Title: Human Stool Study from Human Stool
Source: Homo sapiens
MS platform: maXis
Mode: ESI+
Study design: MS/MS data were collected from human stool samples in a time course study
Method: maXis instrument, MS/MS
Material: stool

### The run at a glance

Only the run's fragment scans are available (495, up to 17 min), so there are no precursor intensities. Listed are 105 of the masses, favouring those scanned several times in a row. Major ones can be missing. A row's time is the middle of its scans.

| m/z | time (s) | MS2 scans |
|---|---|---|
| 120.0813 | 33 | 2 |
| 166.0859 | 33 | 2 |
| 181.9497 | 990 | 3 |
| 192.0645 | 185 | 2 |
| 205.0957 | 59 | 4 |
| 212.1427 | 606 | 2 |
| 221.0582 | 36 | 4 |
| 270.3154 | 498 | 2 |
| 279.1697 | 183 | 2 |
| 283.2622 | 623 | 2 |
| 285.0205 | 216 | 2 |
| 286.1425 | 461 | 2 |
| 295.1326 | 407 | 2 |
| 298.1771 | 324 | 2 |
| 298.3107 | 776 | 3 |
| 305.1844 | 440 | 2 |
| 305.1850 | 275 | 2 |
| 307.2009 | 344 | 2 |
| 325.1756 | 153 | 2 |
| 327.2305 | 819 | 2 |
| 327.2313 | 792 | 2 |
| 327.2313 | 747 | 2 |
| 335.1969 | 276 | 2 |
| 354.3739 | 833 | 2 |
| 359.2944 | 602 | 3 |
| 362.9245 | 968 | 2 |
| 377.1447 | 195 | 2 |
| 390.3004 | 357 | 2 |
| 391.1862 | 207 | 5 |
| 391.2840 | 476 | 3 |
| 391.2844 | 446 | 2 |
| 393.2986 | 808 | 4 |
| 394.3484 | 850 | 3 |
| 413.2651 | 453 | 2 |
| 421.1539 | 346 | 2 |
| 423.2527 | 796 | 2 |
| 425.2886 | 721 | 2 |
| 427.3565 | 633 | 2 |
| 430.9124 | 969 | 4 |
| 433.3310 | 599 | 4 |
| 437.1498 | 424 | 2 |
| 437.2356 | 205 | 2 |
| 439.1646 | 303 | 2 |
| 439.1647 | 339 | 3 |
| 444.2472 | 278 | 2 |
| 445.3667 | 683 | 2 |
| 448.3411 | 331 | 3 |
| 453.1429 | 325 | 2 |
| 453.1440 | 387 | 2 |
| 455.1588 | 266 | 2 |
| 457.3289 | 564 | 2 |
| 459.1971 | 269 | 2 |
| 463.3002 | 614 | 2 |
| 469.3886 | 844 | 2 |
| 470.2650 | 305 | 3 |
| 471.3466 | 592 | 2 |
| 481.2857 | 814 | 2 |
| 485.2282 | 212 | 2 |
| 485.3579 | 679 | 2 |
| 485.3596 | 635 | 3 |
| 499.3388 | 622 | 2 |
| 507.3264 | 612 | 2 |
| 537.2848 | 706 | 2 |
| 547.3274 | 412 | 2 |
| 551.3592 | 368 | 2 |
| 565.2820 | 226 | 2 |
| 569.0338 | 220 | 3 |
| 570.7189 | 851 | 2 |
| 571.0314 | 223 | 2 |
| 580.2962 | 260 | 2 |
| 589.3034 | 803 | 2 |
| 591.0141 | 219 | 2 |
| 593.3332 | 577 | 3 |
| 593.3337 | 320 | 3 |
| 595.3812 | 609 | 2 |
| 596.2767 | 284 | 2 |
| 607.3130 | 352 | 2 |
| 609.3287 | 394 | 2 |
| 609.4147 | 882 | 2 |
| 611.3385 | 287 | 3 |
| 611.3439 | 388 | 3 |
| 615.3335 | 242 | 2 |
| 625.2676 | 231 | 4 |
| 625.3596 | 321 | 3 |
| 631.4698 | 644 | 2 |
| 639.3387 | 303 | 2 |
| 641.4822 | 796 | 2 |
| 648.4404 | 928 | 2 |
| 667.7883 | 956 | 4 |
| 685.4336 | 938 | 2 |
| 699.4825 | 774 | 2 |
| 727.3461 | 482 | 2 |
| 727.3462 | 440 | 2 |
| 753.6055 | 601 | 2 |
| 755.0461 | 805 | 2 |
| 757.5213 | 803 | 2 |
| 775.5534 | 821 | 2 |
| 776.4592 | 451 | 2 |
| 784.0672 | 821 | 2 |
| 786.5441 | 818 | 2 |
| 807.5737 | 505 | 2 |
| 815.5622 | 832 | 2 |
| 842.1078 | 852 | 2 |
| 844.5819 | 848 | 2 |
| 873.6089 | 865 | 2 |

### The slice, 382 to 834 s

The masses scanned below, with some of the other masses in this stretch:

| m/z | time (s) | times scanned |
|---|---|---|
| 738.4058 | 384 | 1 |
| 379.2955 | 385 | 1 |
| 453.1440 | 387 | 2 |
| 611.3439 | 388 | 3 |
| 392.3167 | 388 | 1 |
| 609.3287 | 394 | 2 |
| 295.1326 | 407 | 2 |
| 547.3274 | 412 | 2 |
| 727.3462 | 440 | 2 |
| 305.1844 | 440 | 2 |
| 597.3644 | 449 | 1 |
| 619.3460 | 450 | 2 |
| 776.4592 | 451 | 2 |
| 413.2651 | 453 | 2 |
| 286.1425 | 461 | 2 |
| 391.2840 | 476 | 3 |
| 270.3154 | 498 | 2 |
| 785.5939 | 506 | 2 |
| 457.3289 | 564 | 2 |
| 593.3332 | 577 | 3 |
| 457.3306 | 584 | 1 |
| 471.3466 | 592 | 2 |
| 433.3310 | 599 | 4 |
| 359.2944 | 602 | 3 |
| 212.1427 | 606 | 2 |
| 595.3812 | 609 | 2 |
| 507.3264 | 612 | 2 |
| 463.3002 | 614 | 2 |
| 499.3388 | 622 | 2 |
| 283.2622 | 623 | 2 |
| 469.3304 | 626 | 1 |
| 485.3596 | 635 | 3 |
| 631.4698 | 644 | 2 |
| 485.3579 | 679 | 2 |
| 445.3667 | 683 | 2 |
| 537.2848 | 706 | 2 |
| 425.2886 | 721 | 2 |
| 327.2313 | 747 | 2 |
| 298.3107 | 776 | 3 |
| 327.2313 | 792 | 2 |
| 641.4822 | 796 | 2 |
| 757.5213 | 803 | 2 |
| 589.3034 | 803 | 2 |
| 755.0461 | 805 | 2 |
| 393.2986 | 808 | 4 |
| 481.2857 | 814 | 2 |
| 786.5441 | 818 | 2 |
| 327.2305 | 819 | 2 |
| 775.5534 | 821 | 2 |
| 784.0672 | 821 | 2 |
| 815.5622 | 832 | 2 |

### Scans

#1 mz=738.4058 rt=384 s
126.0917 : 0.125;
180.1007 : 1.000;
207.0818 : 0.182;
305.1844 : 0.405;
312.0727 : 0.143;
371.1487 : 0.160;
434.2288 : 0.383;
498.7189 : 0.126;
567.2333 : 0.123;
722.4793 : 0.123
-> Candidate ion formulas, none certain: C38H60NO13+ 0.10.

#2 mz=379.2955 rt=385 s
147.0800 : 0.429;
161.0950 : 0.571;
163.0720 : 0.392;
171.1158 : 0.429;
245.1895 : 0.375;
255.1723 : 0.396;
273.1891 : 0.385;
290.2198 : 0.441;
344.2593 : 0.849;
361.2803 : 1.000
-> C22H39N2O3+; most likely C22H38N2O3 as [M+H]+. No structure assigned. This scan alone may not settle the call.
Peak formulas, by exact mass:
  147.0800: C10H11O+
  161.0950: C11H13O+
  171.1158: C13H15+
  245.1895: C17H25O+
  255.1723: C13H23N2O3+
  344.2593: C22H34NO2+ loss of H2O + NH3
  361.2803: C22H37N2O2+ loss of H2O

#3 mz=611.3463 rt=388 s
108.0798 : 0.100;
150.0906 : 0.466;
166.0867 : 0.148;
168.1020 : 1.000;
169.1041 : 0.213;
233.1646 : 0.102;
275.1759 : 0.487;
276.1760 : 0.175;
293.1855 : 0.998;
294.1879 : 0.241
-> C33H47N4O7+; most likely C33H46N4O7 as [M+H]+. No structure assigned.
Peak formulas, by exact mass:
  108.0798: C7H10N+
  150.0906: C9H12NO+
  166.0867: C9H12NO2+
  168.1020: C9H14NO2+
  233.1646: C14H21N2O+
  276.1760: C20H22N+

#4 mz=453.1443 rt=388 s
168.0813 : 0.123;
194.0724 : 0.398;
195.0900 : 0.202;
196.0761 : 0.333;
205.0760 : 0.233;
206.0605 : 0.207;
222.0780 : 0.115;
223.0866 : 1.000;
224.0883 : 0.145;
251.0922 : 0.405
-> C22H22ClN6O3+; most likely C22H21ClN6O3 as [M+H]+. No structure assigned.
Possible structures for C22H21ClN6O3 [M+H]+ (probability):
  CCCCc1nc(Cl)c(C(=O)O)n1Cc1ccc(-c2ccccc2-c2nn[nH]n2)c(O)c1 (in silico) 0.09
  CCCCc1nc(Cl)c(C(=O)O)n1Cc1ccc(-c2ccc(O)cc2-c2nn[nH]n2)cc1 0.08
  CCCCc1nc(Cl)c(C(=O)O)n1Cc1ccc(-c2cc(O)ccc2-c2nn[nH]n2)cc1 (in silico) 0.04
  something else 0.79
Peak formulas, by exact mass:
  168.0813: C12H10N+
  196.0761: C13H10NO+
  206.0605: C14H8NO+

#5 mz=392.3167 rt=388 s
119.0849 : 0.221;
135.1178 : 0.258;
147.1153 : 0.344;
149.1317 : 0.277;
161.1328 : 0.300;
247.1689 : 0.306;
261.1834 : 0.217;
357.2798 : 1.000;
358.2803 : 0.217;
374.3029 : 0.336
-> Ion formula C24H42NO3+; adduct and structure open. This scan alone may not settle the call.
Possible structures (probability):
  CC(CCC(=O)O)C1CCC2C3C(=O)CC4CCCCC4(C)C3CCC12C as [M+NH4]+ 0.06
  CC(CCC(=O)O)C1CCC2C3CCC4CC(N)CCC4(C)C3CC(O)C12C as [M+H]+ 0.05
  something else 0.89
Peak formulas, by exact mass:
  119.0849: C9H11+
  135.1178: C10H15+
  147.1153: C11H15+
  149.1317: C11H17+
  161.1328: C12H17+
  247.1689: C16H23O2+
  261.1834: C17H25O2+
  357.2798: C24H37O2+ loss of H2O + NH3
  374.3029: C24H40NO2+ loss of H2O

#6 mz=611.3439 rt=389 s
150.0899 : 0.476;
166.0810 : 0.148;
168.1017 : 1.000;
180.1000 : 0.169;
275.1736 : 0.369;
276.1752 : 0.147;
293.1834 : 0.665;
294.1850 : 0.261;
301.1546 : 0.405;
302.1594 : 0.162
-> C33H47N4O7+; most likely C33H46N4O7 as [M+H]+. No structure assigned. Likely class: Tetrapyrroles and derivatives.
Peak formulas, by exact mass:
  150.0899: C9H12NO+
  166.0810: C4H12N3O4+
  168.1017: C9H14NO2+
  180.1000: C10H14NO2+

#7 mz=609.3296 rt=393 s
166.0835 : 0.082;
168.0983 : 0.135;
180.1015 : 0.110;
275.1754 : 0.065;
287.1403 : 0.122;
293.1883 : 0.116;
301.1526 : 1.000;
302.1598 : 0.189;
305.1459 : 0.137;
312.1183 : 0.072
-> C33H45N4O7+; most likely C33H44N4O7 as [M+H]+. No structure assigned. This scan alone may not settle the call.
Peak formulas, by exact mass:
  168.0983: C4H14N3O4+
  180.1015: C10H14NO2+
  302.1598: C14H24NO6+

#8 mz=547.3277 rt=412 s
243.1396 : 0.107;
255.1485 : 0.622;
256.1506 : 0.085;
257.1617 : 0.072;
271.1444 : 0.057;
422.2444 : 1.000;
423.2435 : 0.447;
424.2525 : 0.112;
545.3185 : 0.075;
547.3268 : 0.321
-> C32H43N4O4+; most likely C32H42N4O4 as [M+H]+. No structure assigned.
Peak formulas, by exact mass:
  243.1396: C16H19O2+
  255.1485: C16H19N2O+
  423.2435: C29H31N2O+
  547.3268: C32H43N4O4+ (precursor)

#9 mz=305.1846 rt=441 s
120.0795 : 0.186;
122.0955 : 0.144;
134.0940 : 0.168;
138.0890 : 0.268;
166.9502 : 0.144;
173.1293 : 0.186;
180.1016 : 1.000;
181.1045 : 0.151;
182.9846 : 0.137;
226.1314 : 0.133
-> Candidate ion formulas, none certain: C17H25N2O3+ 0.25.

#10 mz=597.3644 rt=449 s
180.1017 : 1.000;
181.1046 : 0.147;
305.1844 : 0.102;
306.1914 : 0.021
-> [M+H]+ of C33H48N4O6, probably Stercobilinogen, CCC1C(=O)NC(Cc2[nH]c(Cc3[nH]c(CC4NC(=O)C(C)C4CC)c(C)c3CCC(=O)O)c(CCC(=O)O)c2C)C1C.
Possible structures for C33H48N4O6 [M+H]+ (probability):
  Stercobilinogen, CCC1C(=O)NC(Cc2[nH]c(Cc3[nH]c(CC4NC(=O)C(C)C4CC)c(C)c3CCC(=O)O)c(CCC(=O)O)c2C)C1C 0.71
  something else 0.29
Peak formulas, by exact mass:
  180.1017: C10H14NO2+

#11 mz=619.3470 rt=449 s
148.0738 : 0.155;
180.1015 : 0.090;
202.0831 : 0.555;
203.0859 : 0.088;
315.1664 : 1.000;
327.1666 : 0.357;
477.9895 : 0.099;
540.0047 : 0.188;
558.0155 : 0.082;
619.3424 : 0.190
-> Elutes with scan 10, and together they fit one molecule, C33H48N4O6, as [M+H]+ there and [M+Na]+ here. Tentatively Stercobilinogen, CCC1C(=O)NC(Cc2[nH]c(Cc3[nH]c(CC4NC(=O)C(C)C4CC)c(C)c3CCC(=O)O)c(CCC(=O)O)c2C)C1C (C33H48N4O6, [M+Na]+).
Possible structures for C33H48N4O6 [M+Na]+ (probability):
  Stercobilinogen, CCC1C(=O)NC(Cc2[nH]c(Cc3[nH]c(CC4NC(=O)C(C)C4CC)c(C)c3CCC(=O)O)c(CCC(=O)O)c2C)C1C 0.69
  something else 0.31
Peak formulas, by exact mass:
  180.1015: C10H14NO2+

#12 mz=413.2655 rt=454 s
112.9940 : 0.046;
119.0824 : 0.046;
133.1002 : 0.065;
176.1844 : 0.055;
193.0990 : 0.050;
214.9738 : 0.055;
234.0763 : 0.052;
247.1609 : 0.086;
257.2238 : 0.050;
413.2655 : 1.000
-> Ion formula probably C24H38NaO4+. This scan alone may not settle the call.

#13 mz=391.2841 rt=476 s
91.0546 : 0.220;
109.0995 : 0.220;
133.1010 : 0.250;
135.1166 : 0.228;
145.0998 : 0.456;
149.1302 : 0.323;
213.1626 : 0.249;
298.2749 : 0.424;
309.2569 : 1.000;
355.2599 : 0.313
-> Tentatively 12-Ketolithocholic acid, CC(CCC(=O)O)C1CCC2C3CCC4CC(O)CCC4(C)C3CC(=O)C12C (C24H38O4, [M+H]+). Likely class: Steroids and steroid derivatives.
Possible structures for C24H38O4 [M+H]+ (probability):
  12-Ketolithocholic acid, CC(CCC(=O)O)C1CCC2C3CCC4CC(O)CCC4(C)C3CC(=O)C12C 0.52
  CC(CC(O)C(=O)O)C1CCC2C3CCC4CCCCC4(C)C3CC(=O)C12C 0.05
  7beta-Hydroxy-12-oxo-5beta-cholan-24-oic Acid, CC(CCC(=O)O)C1CCC2C3C(O)CC4CCCCC4(C)C3CC(=O)C12C 0.04
  something else 0.39
Peak formulas, by exact mass:
  91.0546: C7H7+
  109.0995: C8H13+
  133.1010: C10H13+
  135.1166: C10H15+
  145.0998: C11H13+
  149.1302: C11H17+
  213.1626: C16H21+
  309.2569: C23H33+
  355.2599: C24H35O2+ loss of 2 H2O

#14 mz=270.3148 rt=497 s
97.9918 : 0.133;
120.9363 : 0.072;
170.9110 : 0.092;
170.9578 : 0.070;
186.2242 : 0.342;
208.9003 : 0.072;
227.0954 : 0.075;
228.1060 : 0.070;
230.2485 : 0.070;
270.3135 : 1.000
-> Ion formula probably C18H40N+.

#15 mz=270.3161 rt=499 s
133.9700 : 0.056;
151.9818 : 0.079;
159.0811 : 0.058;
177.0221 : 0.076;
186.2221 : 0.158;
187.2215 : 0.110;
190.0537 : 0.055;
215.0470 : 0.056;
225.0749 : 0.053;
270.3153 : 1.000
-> Ion formula probably C18H40N+.

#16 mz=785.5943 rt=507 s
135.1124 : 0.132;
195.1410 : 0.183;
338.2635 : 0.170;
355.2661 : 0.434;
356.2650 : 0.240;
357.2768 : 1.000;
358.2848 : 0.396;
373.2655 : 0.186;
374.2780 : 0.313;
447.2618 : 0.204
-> Ion formula C48H81O8+; adduct and structure open. This scan alone may not settle the call. Much of the strong signal is not assigned to this ion.

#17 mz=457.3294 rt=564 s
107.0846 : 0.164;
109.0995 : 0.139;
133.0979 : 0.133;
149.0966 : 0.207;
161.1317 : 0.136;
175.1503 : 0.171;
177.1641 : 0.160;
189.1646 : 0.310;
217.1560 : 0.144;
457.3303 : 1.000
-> Tentatively CC12CCC(C(=O)O)CC1C1=CC(=O)C3C4(C)CCC(O)C(C)(C)C4CCC3(C)C1(C)CC2 (C29H44O4, [M+H]+).
Possible structures for C29H44O4 [M+H]+ (probability):
  CC12CCC(C(=O)O)CC1C1=CC(=O)C3C4(C)CCC(O)C(C)(C)C4CCC3(C)C1(C)CC2 0.67
  something else 0.33
Peak formulas, by exact mass:
  107.0846: C8H11+
  109.0995: C8H13+
  149.0966: C10H13O+
  161.1317: C12H17+
  177.1641: C13H21+
  189.1646: C14H21+
  217.1560: C15H21O+
  457.3303: C29H45O4+ (precursor)

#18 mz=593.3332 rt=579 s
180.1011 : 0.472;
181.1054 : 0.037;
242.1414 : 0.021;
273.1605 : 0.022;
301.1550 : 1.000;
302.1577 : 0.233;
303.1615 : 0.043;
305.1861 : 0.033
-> Ion formula C33H45N4O6+; adduct and structure open. This scan alone may not settle the call.
Peak formulas, by exact mass:
  180.1011: C10H14NO2+

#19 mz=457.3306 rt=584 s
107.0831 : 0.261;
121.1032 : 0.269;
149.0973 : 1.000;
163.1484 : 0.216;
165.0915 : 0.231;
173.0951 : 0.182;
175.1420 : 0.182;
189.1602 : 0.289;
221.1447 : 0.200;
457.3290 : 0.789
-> Ion formula probably C29H45O4+. This scan alone may not settle the call. Much of the strong signal is not assigned to this ion.

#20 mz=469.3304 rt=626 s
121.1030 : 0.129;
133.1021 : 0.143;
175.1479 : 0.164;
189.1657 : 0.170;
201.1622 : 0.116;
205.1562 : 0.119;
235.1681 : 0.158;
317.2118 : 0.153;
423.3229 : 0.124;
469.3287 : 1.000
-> Ion formula probably C30H45O4+.

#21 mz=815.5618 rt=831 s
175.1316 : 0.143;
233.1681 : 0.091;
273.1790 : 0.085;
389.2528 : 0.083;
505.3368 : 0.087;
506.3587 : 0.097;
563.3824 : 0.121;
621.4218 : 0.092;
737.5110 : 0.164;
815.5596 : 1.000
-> Mass differences fit C6H6 to 737.5110.

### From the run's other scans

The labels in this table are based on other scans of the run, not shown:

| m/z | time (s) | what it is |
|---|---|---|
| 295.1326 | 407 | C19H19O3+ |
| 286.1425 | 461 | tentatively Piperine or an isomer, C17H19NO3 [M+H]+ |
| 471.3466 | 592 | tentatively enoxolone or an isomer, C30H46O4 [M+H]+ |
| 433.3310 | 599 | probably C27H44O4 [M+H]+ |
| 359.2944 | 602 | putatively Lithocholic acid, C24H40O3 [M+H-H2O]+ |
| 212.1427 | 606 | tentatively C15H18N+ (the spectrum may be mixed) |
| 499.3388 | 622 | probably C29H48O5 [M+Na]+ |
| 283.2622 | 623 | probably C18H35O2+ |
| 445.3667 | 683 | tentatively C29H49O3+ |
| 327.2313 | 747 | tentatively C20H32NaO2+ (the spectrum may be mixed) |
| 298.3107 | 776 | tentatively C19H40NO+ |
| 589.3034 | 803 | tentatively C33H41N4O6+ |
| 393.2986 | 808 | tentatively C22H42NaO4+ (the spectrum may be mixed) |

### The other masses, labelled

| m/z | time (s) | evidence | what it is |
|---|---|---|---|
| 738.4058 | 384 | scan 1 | unknown |
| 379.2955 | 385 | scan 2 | probably C22H38N2O3 [M+H]+ |
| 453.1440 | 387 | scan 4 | probably C22H21ClN6O3 [M+H]+ |
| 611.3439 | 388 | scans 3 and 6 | probably C33H46N4O7 [M+H]+ |
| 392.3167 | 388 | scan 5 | probably C24H42NO3+ |
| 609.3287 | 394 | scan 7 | probably C33H44N4O7 [M+H]+ |
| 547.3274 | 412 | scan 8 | probably C32H42N4O4 [M+H]+ |
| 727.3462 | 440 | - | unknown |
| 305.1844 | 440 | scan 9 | unknown |
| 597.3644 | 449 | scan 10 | likely Stercobilinogen, C33H48N4O6 [M+H]+ |
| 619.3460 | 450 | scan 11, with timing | probably [M+Na]+ of the molecule that gives 597.3644 (likely Stercobilinogen) |
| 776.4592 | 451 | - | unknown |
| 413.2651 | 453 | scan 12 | tentatively C24H38NaO4+ |
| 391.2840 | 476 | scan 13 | tentatively 12-Ketolithocholic acid, C24H38O4 [M+H]+ |
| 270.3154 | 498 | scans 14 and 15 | tentatively C18H40N+ |
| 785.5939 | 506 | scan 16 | probably C48H81O8+ (the spectrum may be mixed) |
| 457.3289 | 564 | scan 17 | tentatively CC12CCC(C(=O)O)CC1C1=CC(=O)C3C4(C)CCC(O)C(C)(C)C4CCC3(C)C1(C)CC2, C29H44O4 [M+H]+ |
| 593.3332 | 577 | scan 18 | probably C33H45N4O6+ |
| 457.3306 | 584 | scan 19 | tentatively C29H45O4+ (the spectrum may be mixed) |
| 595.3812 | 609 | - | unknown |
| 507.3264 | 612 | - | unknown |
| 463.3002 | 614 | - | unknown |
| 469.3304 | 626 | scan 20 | tentatively C30H45O4+ |
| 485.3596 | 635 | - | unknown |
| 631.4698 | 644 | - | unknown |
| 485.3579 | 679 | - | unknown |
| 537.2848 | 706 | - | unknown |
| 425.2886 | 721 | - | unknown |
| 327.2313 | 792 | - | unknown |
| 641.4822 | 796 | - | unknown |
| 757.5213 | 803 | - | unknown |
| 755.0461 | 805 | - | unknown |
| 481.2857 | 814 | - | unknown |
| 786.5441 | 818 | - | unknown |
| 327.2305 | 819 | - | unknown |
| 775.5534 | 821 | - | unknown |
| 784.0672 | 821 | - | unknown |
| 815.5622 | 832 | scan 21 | unknown |

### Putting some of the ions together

- At 449 s, 2 masses probably come from one molecule, likely Stercobilinogen (C33H48N4O6): 597.3644 [M+H]+ and 619.3460 [M+Na]+.